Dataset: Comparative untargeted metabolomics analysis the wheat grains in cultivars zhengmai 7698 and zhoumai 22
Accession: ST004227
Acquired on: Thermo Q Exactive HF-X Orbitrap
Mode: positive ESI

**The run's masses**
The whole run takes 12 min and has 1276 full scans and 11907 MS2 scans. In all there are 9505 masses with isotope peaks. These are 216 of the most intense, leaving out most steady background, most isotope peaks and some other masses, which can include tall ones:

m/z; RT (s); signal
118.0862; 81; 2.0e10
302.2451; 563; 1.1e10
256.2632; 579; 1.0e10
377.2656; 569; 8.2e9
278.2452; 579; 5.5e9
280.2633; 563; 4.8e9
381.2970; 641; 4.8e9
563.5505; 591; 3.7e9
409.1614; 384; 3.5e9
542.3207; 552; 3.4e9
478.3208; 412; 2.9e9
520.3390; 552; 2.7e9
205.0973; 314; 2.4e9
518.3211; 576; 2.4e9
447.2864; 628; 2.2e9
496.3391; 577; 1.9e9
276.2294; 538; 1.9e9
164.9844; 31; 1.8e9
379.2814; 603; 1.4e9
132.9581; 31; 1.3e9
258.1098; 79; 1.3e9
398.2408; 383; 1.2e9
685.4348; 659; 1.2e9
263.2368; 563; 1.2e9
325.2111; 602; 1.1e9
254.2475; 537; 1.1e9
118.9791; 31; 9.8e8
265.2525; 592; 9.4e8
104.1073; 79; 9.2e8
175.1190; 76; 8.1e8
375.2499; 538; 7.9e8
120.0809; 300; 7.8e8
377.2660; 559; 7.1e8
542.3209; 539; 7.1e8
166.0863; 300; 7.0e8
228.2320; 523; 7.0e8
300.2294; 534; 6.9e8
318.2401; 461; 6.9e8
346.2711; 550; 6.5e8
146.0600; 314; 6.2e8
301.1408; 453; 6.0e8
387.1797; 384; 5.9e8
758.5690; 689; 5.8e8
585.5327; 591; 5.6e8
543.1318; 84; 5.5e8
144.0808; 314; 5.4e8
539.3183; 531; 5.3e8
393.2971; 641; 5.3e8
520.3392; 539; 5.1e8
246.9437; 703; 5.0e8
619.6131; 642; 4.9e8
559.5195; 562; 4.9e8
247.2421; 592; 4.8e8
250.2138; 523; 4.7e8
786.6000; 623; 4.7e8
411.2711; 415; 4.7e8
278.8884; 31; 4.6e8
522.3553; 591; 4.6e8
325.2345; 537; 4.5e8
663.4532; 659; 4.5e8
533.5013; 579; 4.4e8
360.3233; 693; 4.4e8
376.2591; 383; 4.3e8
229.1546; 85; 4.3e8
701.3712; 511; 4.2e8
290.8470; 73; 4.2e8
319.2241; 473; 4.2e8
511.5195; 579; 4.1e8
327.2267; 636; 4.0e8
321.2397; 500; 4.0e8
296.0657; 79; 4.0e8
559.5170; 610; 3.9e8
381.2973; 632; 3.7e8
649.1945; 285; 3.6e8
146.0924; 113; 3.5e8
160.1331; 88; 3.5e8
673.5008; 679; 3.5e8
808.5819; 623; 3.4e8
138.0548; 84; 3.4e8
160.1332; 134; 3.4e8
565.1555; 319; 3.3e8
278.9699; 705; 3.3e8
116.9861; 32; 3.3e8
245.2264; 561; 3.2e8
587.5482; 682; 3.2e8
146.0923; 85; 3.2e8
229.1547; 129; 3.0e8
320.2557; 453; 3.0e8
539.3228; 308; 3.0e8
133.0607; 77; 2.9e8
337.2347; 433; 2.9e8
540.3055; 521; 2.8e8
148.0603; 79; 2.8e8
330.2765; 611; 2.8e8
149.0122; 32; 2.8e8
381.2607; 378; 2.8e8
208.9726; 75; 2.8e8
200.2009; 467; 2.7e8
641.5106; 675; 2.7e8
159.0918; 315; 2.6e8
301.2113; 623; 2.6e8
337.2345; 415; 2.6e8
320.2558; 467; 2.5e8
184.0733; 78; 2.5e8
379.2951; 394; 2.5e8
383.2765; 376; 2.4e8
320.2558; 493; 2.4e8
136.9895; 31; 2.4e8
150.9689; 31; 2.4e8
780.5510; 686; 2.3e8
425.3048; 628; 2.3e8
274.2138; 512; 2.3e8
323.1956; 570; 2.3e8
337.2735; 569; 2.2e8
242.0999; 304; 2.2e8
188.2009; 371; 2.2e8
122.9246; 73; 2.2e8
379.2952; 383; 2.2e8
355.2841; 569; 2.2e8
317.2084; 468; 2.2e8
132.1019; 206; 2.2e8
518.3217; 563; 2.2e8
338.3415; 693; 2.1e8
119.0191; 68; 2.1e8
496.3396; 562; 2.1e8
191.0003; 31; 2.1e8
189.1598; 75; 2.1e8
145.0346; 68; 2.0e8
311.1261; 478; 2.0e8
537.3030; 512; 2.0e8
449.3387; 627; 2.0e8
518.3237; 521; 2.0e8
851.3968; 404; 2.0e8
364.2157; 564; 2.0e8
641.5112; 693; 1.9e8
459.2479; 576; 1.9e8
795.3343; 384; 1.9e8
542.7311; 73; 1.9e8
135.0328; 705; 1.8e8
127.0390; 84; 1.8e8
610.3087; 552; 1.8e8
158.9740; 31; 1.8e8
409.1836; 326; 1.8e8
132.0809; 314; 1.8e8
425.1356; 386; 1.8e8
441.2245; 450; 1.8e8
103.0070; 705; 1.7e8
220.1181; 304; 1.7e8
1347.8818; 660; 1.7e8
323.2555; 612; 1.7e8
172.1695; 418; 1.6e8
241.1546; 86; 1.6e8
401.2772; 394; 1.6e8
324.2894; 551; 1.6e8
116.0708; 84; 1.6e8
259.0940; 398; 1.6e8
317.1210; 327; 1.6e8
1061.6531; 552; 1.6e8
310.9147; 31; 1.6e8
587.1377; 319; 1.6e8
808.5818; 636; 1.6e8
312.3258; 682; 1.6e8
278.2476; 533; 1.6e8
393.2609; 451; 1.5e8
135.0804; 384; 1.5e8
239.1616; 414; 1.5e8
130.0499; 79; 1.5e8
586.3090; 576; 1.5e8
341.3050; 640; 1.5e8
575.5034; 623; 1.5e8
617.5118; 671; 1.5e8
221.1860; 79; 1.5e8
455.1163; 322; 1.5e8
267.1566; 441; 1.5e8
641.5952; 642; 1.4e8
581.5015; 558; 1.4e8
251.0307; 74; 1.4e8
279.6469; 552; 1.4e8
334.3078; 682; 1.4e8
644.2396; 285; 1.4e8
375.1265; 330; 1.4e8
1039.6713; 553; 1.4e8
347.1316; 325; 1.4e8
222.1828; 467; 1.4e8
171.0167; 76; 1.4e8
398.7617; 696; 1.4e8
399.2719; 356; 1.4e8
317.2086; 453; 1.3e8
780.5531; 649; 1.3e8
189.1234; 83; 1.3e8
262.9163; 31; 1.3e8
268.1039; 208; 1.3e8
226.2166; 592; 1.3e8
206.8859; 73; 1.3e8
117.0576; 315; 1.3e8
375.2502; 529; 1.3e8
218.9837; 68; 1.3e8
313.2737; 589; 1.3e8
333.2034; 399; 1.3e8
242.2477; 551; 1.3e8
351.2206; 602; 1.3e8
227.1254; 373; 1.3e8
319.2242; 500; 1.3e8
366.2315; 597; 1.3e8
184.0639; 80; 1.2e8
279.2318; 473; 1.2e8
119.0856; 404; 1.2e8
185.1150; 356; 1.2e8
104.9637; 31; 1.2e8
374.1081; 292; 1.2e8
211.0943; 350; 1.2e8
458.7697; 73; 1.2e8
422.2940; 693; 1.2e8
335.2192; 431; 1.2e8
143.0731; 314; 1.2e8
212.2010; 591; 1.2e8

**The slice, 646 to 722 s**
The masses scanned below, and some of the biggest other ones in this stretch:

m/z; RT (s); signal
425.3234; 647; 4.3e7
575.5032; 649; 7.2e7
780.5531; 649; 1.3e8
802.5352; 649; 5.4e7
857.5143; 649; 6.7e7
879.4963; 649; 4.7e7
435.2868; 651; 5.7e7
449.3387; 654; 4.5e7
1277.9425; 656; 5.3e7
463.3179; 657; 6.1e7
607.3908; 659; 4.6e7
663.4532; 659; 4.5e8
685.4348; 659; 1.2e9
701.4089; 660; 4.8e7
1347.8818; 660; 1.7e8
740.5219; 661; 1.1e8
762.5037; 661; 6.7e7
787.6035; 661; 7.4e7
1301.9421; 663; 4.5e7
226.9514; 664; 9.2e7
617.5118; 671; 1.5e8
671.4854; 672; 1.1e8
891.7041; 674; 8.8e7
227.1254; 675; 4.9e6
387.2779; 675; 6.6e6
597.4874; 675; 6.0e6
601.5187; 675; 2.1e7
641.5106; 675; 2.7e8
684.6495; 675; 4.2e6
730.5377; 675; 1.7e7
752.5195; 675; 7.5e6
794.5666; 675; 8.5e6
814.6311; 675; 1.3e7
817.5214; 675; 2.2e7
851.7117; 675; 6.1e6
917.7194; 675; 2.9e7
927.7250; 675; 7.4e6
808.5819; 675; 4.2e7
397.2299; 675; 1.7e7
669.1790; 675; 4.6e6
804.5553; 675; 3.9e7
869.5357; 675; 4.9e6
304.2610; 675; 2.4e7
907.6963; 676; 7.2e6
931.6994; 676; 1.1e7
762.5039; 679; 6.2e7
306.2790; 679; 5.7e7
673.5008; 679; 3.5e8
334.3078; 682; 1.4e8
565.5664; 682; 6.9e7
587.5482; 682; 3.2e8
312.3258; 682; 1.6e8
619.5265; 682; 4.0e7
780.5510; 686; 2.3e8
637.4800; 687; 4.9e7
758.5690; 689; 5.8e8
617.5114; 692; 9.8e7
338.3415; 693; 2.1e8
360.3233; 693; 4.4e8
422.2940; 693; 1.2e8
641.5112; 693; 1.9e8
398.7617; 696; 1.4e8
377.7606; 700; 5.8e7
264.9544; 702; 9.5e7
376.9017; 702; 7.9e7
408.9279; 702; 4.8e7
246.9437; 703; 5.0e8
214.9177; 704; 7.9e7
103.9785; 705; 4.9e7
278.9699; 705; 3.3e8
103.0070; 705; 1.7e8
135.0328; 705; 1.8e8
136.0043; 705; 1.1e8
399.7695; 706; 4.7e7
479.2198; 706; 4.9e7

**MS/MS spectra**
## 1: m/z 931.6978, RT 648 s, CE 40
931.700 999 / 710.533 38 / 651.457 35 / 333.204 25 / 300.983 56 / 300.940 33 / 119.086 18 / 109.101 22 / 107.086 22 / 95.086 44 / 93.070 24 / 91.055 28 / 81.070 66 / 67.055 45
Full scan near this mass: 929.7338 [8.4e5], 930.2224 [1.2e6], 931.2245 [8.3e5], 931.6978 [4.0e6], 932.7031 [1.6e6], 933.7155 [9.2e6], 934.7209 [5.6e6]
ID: Peaks explained: 81.070 C6H9+, 67.055 C5H7+. Ion formula probably C57H96NaO8+.

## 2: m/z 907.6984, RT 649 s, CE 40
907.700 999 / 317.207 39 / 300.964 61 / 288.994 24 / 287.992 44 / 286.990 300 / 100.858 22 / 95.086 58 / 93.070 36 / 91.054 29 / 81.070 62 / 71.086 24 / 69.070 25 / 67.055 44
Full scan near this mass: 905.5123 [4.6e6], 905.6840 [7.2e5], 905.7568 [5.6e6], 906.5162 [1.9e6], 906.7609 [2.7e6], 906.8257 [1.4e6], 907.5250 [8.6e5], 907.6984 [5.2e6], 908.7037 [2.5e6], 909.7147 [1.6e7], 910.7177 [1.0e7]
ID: Fragments with one fitting formula: 95.086 C7H11+, 93.070 C7H9+, 91.054 C7H7+, 81.070 C6H9+, 67.055 C5H7+. Formula: undetermined. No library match.

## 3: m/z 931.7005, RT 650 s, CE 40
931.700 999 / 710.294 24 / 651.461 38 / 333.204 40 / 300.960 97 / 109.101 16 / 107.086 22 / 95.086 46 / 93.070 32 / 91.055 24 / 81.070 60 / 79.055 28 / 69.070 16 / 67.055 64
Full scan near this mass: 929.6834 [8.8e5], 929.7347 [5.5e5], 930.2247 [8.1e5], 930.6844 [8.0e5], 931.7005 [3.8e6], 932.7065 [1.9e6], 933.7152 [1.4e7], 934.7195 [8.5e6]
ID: Fragment formulas: 333.204 C18H30NaO4+, 95.086 C7H11+, 93.070 C7H9+, 81.070 C6H9+, 79.055 C6H7+, 67.055 C5H7+. Ion formula probably C57H96NaO8+. Estimated probability 0.68.

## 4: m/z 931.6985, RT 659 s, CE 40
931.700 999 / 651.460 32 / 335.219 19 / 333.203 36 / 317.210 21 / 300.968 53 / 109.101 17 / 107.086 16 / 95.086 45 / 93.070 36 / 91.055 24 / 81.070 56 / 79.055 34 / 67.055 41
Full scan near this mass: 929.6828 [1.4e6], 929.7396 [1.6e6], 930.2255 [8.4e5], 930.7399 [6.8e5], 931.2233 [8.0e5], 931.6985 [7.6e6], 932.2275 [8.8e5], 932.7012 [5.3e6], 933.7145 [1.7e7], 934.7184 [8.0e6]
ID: Fragments: 95.086 C7H11+, 81.070 C6H9+. Ion formula probably C57H96NaO8+.

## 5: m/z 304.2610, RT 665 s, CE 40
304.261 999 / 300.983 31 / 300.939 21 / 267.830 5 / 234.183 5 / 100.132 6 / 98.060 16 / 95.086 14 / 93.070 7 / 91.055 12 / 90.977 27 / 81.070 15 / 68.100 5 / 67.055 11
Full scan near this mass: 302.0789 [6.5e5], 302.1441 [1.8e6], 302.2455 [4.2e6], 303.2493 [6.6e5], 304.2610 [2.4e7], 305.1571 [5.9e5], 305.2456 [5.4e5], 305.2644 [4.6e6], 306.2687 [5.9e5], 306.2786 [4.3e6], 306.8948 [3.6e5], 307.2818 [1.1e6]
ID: Ion formula probably C18H35NNaO+. Possibly formed in the source.

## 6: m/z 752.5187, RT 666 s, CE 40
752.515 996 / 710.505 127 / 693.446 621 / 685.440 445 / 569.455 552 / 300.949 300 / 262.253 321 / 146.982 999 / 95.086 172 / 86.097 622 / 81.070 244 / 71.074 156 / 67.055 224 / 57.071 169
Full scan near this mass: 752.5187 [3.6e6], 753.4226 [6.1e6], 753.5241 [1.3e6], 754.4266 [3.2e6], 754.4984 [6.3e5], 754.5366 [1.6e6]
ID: Precursor loses C3H9N to 693.446. Fragments with one fitting formula: 95.086 C7H11+, 86.097 C5H12N+, 81.070 C6H9+, 67.055 C5H7+, 57.071 C4H9+. Formula: undetermined. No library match. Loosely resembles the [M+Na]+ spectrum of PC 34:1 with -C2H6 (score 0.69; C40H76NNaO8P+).

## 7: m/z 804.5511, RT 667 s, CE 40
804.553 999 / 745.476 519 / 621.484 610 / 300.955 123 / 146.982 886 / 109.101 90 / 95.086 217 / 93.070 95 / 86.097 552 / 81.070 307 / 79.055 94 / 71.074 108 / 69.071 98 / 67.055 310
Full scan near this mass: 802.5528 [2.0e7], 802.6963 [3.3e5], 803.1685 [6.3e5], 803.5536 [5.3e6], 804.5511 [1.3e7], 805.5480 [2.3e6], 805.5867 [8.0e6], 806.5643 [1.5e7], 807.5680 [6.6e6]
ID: Assigned product ions: 146.982 C2H5NaO4P+, 86.097 C5H12N+, 67.055 C5H7+. A weak lead: PC 36:4, C44H80NO8P, [M+Na]+. Estimated probability 0.59.

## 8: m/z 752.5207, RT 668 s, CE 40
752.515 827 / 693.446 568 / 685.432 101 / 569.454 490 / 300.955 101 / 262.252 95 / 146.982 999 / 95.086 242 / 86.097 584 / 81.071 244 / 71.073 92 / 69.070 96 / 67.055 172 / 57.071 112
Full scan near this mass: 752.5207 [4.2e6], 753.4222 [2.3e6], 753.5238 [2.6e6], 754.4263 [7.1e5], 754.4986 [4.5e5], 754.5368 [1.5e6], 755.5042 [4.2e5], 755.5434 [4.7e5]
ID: Peaks explained: 693.446 C37H67NaO8P+, 146.982 C2H5NaO4P+, 86.097 C5H12N+. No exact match. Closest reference: PC 34:1 ([M+Na]+ 782.5670), shifted by -30.0470 (-C2H6). So [M+Na]+ of C40H76NO8P. Treat the relationship as a lead only.

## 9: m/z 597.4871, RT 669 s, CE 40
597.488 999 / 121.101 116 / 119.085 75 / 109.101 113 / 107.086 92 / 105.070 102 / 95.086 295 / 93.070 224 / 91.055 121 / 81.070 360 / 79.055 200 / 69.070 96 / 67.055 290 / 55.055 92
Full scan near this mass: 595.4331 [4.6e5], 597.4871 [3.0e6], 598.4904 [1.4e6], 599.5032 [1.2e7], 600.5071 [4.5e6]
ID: Fragment formulas: 95.086 C7H11+, 93.070 C7H9+, 91.055 C7H7+, 81.070 C6H9+, 79.055 C6H7+, 67.055 C5H7+. Ion formula probably C39H65O4+.

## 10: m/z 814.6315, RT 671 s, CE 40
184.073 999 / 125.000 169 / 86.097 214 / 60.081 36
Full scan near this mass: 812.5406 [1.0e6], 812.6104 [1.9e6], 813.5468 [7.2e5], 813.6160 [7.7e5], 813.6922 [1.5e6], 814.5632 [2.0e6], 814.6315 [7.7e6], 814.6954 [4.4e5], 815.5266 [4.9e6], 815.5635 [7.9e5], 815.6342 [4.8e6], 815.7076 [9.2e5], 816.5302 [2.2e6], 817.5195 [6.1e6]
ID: Fragments: 184.073 C5H15NO4P+, 86.097 C5H12N+. Level 3: PC 38:2 | C46H88NO8P | [M+H]+.

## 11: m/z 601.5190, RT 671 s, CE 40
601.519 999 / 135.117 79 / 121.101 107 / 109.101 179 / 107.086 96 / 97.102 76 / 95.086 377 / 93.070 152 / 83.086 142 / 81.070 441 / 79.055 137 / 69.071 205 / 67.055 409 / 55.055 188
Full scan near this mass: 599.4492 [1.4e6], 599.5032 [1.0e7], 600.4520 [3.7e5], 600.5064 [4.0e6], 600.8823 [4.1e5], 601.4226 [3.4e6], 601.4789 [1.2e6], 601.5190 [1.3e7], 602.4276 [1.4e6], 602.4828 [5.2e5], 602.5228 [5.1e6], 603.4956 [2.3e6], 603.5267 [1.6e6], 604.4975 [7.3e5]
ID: Fragment formulas: 109.101 C8H13+, 95.086 C7H11+, 81.070 C6H9+, 69.071 C5H9+, 67.055 C5H7+, 55.055 C4H7+. Ion formula C39H69O4+; adduct and structure open. Estimated probability 0.99. Class: Glycerolipids.

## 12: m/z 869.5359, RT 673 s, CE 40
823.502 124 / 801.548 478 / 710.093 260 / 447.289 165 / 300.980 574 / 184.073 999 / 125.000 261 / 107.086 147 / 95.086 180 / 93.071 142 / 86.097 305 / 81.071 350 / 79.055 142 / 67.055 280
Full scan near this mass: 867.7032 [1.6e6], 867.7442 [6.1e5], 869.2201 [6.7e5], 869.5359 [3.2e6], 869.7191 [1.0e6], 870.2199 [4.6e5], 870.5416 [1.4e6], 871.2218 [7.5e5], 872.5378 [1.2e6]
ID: Fragments with one fitting formula: 107.086 C8H11+, 95.086 C7H11+, 86.097 C5H12N+, 81.071 C6H9+, 67.055 C5H7+. Formula: undetermined. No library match.

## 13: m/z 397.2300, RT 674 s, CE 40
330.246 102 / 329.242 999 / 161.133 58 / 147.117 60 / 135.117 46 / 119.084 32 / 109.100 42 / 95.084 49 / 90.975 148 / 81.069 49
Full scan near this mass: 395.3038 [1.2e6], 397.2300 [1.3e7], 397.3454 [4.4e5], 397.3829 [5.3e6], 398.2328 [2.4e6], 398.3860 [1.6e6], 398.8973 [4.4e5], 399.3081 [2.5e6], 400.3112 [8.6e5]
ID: Fragments with one fitting formula: 161.133 C12H17+, 147.117 C11H15+. Formula: undetermined. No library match.

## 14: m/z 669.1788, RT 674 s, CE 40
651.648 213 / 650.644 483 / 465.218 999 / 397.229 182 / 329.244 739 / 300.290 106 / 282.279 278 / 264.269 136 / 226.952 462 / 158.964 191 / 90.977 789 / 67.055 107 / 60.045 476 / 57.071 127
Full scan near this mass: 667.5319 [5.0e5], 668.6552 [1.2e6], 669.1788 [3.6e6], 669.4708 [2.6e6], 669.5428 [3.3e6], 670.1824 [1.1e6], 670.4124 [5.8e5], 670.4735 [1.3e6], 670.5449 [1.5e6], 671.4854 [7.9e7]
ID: Fragments with one fitting formula: 67.055 C5H7+, 60.045 C2H6NO+, 57.071 C4H9+. Formula: undetermined. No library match. The spectrum may be mixed.

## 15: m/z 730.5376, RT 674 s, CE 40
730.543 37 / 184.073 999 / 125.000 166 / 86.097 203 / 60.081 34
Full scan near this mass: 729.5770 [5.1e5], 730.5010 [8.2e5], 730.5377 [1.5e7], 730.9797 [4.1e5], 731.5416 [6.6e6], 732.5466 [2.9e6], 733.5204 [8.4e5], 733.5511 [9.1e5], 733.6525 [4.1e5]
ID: Appears at about the same time as scan 8, and the two masses fit one molecule, C40H76NO8P, as [M+Na]+ there and [M+H]+ here. Fragment formulas: 184.073 C5H15NO4P+, 125.000 C2H6O4P+, 86.097 C5H12N+. phosphatidylcholine; PC 32:2; C40H76NO8P; [M+H]+.

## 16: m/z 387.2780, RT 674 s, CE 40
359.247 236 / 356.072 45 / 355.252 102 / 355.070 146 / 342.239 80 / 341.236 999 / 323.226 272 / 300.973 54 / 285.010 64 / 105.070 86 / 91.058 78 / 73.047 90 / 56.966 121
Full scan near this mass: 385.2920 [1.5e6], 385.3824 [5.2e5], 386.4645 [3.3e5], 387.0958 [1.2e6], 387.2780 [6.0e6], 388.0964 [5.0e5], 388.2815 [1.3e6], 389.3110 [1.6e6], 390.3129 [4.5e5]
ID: Precursor loses C2H4 to 359.247, CH4O to 355.252, C2H6O to 341.236. Fragments with one fitting formula: 105.070 C8H9+. Formula: undetermined. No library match.

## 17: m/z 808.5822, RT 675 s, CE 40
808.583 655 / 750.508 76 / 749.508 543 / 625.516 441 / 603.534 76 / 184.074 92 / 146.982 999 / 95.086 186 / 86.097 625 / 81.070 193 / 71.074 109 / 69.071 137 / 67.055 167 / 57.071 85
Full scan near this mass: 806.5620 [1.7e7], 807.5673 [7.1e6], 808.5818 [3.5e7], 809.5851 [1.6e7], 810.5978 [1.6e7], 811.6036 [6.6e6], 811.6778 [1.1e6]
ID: Precursor loses C3H9N to 749.508. Assigned product ions: 146.982 C2H5NaO4P+, 86.097 C5H12N+. Ion formula probably C44H84NNaO8P+. Estimated probability 0.77. Class: Glycerophospholipids.

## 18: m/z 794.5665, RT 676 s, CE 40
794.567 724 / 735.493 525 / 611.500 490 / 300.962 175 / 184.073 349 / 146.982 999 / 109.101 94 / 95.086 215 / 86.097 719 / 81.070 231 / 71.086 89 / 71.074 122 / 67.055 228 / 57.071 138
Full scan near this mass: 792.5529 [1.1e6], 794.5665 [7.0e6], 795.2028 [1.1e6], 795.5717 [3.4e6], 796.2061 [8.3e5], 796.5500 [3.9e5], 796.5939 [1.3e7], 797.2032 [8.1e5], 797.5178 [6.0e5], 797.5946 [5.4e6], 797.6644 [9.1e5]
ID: Fragment formulas: 735.493 C40H73NaO8P+, 146.982 C2H5NaO4P+, 86.097 C5H12N+. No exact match. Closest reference: PC 34:1 ([M+Na]+ 782.5670), shifted by +12.0000 (+C). Formula C43H82NO8P, [M+Na]+. The scaffold is a hypothesis.

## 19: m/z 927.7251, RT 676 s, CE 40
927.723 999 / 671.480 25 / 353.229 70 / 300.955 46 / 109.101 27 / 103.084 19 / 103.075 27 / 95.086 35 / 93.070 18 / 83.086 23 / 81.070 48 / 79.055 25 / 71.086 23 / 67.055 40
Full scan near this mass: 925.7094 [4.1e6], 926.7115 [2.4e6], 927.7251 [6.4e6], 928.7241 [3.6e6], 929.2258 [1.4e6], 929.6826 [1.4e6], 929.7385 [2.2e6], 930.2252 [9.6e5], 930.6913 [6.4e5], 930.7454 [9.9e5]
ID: Fragments with one fitting formula: 109.101 C8H13+, 95.086 C7H11+, 81.070 C6H9+, 79.055 C6H7+, 67.055 C5H7+. Formula: undetermined. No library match.

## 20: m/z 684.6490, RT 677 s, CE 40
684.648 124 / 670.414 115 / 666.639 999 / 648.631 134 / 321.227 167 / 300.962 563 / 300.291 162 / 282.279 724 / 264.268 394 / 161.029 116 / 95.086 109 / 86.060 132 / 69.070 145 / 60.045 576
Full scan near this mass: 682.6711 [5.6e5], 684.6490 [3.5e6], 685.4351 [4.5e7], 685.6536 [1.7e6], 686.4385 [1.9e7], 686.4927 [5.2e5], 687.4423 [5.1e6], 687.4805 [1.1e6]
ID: Assigned ions: 666.639 C42H84NO4+, 300.291 C18H38NO2+, 282.279 C18H36NO+, 264.268 C18H34N+, 69.070 C5H9+, 60.045 C2H6NO+. Ion C42H86NO5+, likely [M+H]+ of C42H85NO5; structure open. Estimated probability 0.96.

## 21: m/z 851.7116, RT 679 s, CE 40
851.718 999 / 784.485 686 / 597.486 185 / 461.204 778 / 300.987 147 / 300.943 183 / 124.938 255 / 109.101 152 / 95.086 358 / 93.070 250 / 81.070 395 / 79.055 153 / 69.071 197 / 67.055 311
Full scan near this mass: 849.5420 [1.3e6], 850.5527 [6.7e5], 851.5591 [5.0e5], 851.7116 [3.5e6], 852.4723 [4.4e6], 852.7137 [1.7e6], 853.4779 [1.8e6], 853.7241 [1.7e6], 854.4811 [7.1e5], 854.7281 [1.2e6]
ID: Fragments with one fitting formula: 95.086 C7H11+, 93.070 C7H9+, 81.070 C6H9+, 69.071 C5H9+, 67.055 C5H7+. Formula: undetermined. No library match.

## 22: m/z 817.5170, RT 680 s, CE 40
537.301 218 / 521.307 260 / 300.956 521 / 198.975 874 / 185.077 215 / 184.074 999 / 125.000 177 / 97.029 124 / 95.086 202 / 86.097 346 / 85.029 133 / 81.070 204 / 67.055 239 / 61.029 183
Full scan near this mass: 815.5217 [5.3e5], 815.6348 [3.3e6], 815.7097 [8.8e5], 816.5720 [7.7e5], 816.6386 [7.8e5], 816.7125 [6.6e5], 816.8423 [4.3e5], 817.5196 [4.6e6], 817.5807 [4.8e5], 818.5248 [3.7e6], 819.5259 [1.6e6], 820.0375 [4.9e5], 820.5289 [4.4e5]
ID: Fragments with one fitting formula: 95.086 C7H11+, 86.097 C5H12N+, 81.070 C6H9+, 67.055 C5H7+, 61.029 C2H5O2+. Formula: undetermined. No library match.

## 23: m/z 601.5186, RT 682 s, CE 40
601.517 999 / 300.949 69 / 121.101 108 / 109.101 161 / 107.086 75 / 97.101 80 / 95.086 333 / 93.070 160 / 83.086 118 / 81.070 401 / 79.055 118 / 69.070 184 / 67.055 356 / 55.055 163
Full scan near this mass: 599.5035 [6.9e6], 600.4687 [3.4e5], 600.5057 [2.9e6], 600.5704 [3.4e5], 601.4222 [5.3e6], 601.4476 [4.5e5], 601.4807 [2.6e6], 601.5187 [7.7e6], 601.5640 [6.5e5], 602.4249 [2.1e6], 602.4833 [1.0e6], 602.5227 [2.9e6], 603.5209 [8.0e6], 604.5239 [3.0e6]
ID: Formula candidates: C39H69O4+ 0.86. Top candidate: [M+H]+ of C39H68O4. Assuming C39H69O4+: assigned ions: 95.086 C7H11+, 81.070 C6H9+, 67.055 C5H7+. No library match. The spectrum may be mixed.

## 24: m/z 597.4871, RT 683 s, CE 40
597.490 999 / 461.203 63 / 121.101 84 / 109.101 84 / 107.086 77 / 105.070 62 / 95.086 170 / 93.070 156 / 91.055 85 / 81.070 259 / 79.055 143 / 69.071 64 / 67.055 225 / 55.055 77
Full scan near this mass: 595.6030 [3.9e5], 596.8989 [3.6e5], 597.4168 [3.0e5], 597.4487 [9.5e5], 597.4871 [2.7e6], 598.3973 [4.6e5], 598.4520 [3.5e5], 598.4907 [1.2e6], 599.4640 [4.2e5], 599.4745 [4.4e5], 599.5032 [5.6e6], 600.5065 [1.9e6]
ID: Assigned ions: 81.070 C6H9+, 67.055 C5H7+. Ion formula probably C39H65O4+.

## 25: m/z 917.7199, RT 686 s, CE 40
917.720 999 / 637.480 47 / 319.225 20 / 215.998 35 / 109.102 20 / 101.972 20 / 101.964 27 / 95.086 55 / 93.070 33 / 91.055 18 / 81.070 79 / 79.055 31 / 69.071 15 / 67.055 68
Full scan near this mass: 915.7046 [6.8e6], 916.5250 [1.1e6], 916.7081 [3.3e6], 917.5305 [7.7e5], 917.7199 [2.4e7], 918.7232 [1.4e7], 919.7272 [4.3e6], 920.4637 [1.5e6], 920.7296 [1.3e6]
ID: Assigned ions: 637.480 C39H66NaO5+, 95.086 C7H11+, 93.070 C7H9+, 81.070 C6H9+, 79.055 C6H7+, 67.055 C5H7+. Ion formula probably C57H98NaO7+.

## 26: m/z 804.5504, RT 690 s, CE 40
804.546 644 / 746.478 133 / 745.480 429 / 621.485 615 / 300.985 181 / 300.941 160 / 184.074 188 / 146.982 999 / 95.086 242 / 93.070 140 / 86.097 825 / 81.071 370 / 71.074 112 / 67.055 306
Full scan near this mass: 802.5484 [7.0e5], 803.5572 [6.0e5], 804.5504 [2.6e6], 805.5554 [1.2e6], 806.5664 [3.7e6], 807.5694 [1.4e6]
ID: Precursor loses C3H9N to 745.480. Fragments with one fitting formula: 95.086 C7H11+, 93.070 C7H9+, 86.097 C5H12N+, 81.071 C6H9+, 67.055 C5H7+. Formula: undetermined. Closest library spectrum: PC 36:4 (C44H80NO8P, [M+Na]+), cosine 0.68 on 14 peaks; too weak to name it. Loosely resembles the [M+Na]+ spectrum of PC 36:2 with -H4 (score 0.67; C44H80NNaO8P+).

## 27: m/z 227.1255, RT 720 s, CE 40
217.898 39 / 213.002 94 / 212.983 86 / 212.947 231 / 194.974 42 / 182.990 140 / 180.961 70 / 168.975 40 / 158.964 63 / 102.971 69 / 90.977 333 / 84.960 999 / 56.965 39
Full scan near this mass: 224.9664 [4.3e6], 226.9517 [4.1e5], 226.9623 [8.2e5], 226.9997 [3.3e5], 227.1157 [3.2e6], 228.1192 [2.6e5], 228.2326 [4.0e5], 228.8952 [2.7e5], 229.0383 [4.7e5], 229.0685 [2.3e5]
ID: Ion formula probably C10H20NaO4+. The call may need more than this one scan. Some main peaks are unassigned, so the spectrum may be mixed. The spectrum may be mixed.

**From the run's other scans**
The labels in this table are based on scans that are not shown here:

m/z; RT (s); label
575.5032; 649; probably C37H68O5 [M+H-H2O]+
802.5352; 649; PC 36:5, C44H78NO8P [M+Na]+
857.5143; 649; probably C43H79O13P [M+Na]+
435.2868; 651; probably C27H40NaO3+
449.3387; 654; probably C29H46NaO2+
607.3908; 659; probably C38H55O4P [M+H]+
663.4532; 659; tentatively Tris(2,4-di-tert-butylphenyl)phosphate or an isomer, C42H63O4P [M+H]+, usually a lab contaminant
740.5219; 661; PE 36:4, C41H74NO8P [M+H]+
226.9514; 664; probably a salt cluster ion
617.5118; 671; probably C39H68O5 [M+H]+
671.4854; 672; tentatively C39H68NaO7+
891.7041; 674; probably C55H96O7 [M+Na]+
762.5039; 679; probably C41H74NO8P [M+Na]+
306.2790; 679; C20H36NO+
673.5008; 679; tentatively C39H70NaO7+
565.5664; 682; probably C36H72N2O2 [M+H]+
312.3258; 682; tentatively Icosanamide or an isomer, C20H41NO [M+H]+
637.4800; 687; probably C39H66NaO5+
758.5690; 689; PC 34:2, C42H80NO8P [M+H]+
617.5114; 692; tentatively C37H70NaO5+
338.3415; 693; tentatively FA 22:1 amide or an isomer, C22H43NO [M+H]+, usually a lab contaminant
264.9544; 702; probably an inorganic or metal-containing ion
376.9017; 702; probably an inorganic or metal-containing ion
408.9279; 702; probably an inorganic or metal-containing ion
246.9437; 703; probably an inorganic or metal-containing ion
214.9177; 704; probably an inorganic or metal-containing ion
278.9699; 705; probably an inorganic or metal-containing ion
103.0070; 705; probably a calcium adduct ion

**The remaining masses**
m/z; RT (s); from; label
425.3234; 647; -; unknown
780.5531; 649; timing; probably [M+H]+ of the molecule that gives 802.5352 (PC 36:5)
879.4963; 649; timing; probably [M+2Na-H]+ of the molecule that gives 857.5143 (C43H79O13P)
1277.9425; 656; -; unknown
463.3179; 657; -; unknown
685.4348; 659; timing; probably [M+Na]+ of the molecule that gives 663.4532 (tentatively Tris(2,4-di-tert-butylphenyl)phosphate or an isomer), usually a lab contaminant
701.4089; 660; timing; probably [M+K]+ of the molecule that gives 663.4532 (tentatively Tris(2,4-di-tert-butylphenyl)phosphate or an isomer), usually a lab contaminant
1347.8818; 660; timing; probably [2M+Na]+ of the molecule that gives 663.4532 (tentatively Tris(2,4-di-tert-butylphenyl)phosphate or an isomer), usually a lab contaminant
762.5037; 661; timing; probably [M+Na]+ of the molecule that gives 740.5219 (PE 36:4)
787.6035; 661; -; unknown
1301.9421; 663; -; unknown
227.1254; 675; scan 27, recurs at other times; tentatively C10H20NaO4+ (the spectrum may be mixed) (perhaps background, or a peak's tail)
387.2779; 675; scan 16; unknown
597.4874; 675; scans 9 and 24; tentatively C39H65O4+
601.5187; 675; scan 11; C39H69O4+
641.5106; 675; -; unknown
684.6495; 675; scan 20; probably C42H85NO5 [M+H]+
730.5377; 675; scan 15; PC 32:2, C40H76NO8P [M+H]+
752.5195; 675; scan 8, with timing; probably [M+Na]+ of the molecule that gives 730.5377 (PC 32:2)
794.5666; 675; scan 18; probably C43H82NO8P [M+Na]+
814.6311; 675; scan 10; PC 38:2, C46H88NO8P [M+H]+
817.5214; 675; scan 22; unknown
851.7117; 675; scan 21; unknown
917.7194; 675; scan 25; tentatively C57H98NaO7+
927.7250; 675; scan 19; unknown
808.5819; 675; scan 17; tentatively C44H84NNaO8P+
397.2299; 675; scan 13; unknown
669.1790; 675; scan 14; unknown
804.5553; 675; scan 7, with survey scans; probably an isotope peak of 801.5479, and not the ion that its scan alone suggests
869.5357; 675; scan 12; unknown
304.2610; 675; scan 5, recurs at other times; tentatively C18H35NNaO+ (perhaps background, or a peak's tail)
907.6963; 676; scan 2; unknown
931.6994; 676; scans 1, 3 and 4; tentatively C57H96NaO8+
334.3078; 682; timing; probably [M+Na]+ of the molecule that gives 312.3258 (tentatively Icosanamide or an isomer)
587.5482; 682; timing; probably [M+Na]+ of the molecule that gives 565.5664 (C36H72N2O2)
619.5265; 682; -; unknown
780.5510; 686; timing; probably [M+Na]+ of the molecule that gives 758.5690 (PC 34:2)
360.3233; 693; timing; probably [M+Na]+ of the molecule that gives 338.3415 (tentatively FA 22:1 amide or an isomer), usually a lab contaminant
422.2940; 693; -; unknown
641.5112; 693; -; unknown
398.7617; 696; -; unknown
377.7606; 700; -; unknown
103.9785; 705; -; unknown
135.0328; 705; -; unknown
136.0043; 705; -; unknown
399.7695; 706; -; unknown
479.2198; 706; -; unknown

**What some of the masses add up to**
- At 649 s, 2 masses probably come from one molecule, PC 36:5 (C44H78NO8P): 802.5352 [M+Na]+ and 780.5531 [M+H]+.
- At 649 s, 2 masses probably come from one molecule, C43H79O13P: 857.5143 [M+Na]+ and 879.4963 [M+2Na-H]+.
- At 659 s, 4 masses probably come from one molecule, tentatively Tris(2,4-di-tert-butylphenyl)phosphate or an isomer (C42H63O4P), usually a lab contaminant: 663.4532 [M+H]+, 685.4348 [M+Na]+, 701.4089 [M+K]+ and 1347.8818 [2M+Na]+.
- At 661 s, 2 masses probably come from one molecule, PE 36:4 (C41H74NO8P): 740.5219 [M+H]+ and 762.5037 [M+Na]+.
- At 675 s, 2 masses probably come from one molecule, PC 32:2 (C40H76NO8P): 730.5377 [M+H]+ and 752.5195 [M+Na]+.
- At 682 s, 2 masses probably come from one molecule, C36H72N2O2: 565.5664 [M+H]+ and 587.5482 [M+Na]+.
- At 682 s, 2 masses probably come from one molecule, tentatively Icosanamide or an isomer (C20H41NO): 312.3258 [M+H]+ and 334.3078 [M+Na]+.
- At 689 s, 2 masses probably come from one molecule, PC 34:2 (C42H80NO8P): 758.5690 [M+H]+ and 780.5510 [M+Na]+.
- At 693 s, 2 masses probably come from one molecule, tentatively FA 22:1 amide or an isomer (C22H43NO), usually a lab contaminant: 338.3415 [M+H]+ and 360.3233 [M+Na]+.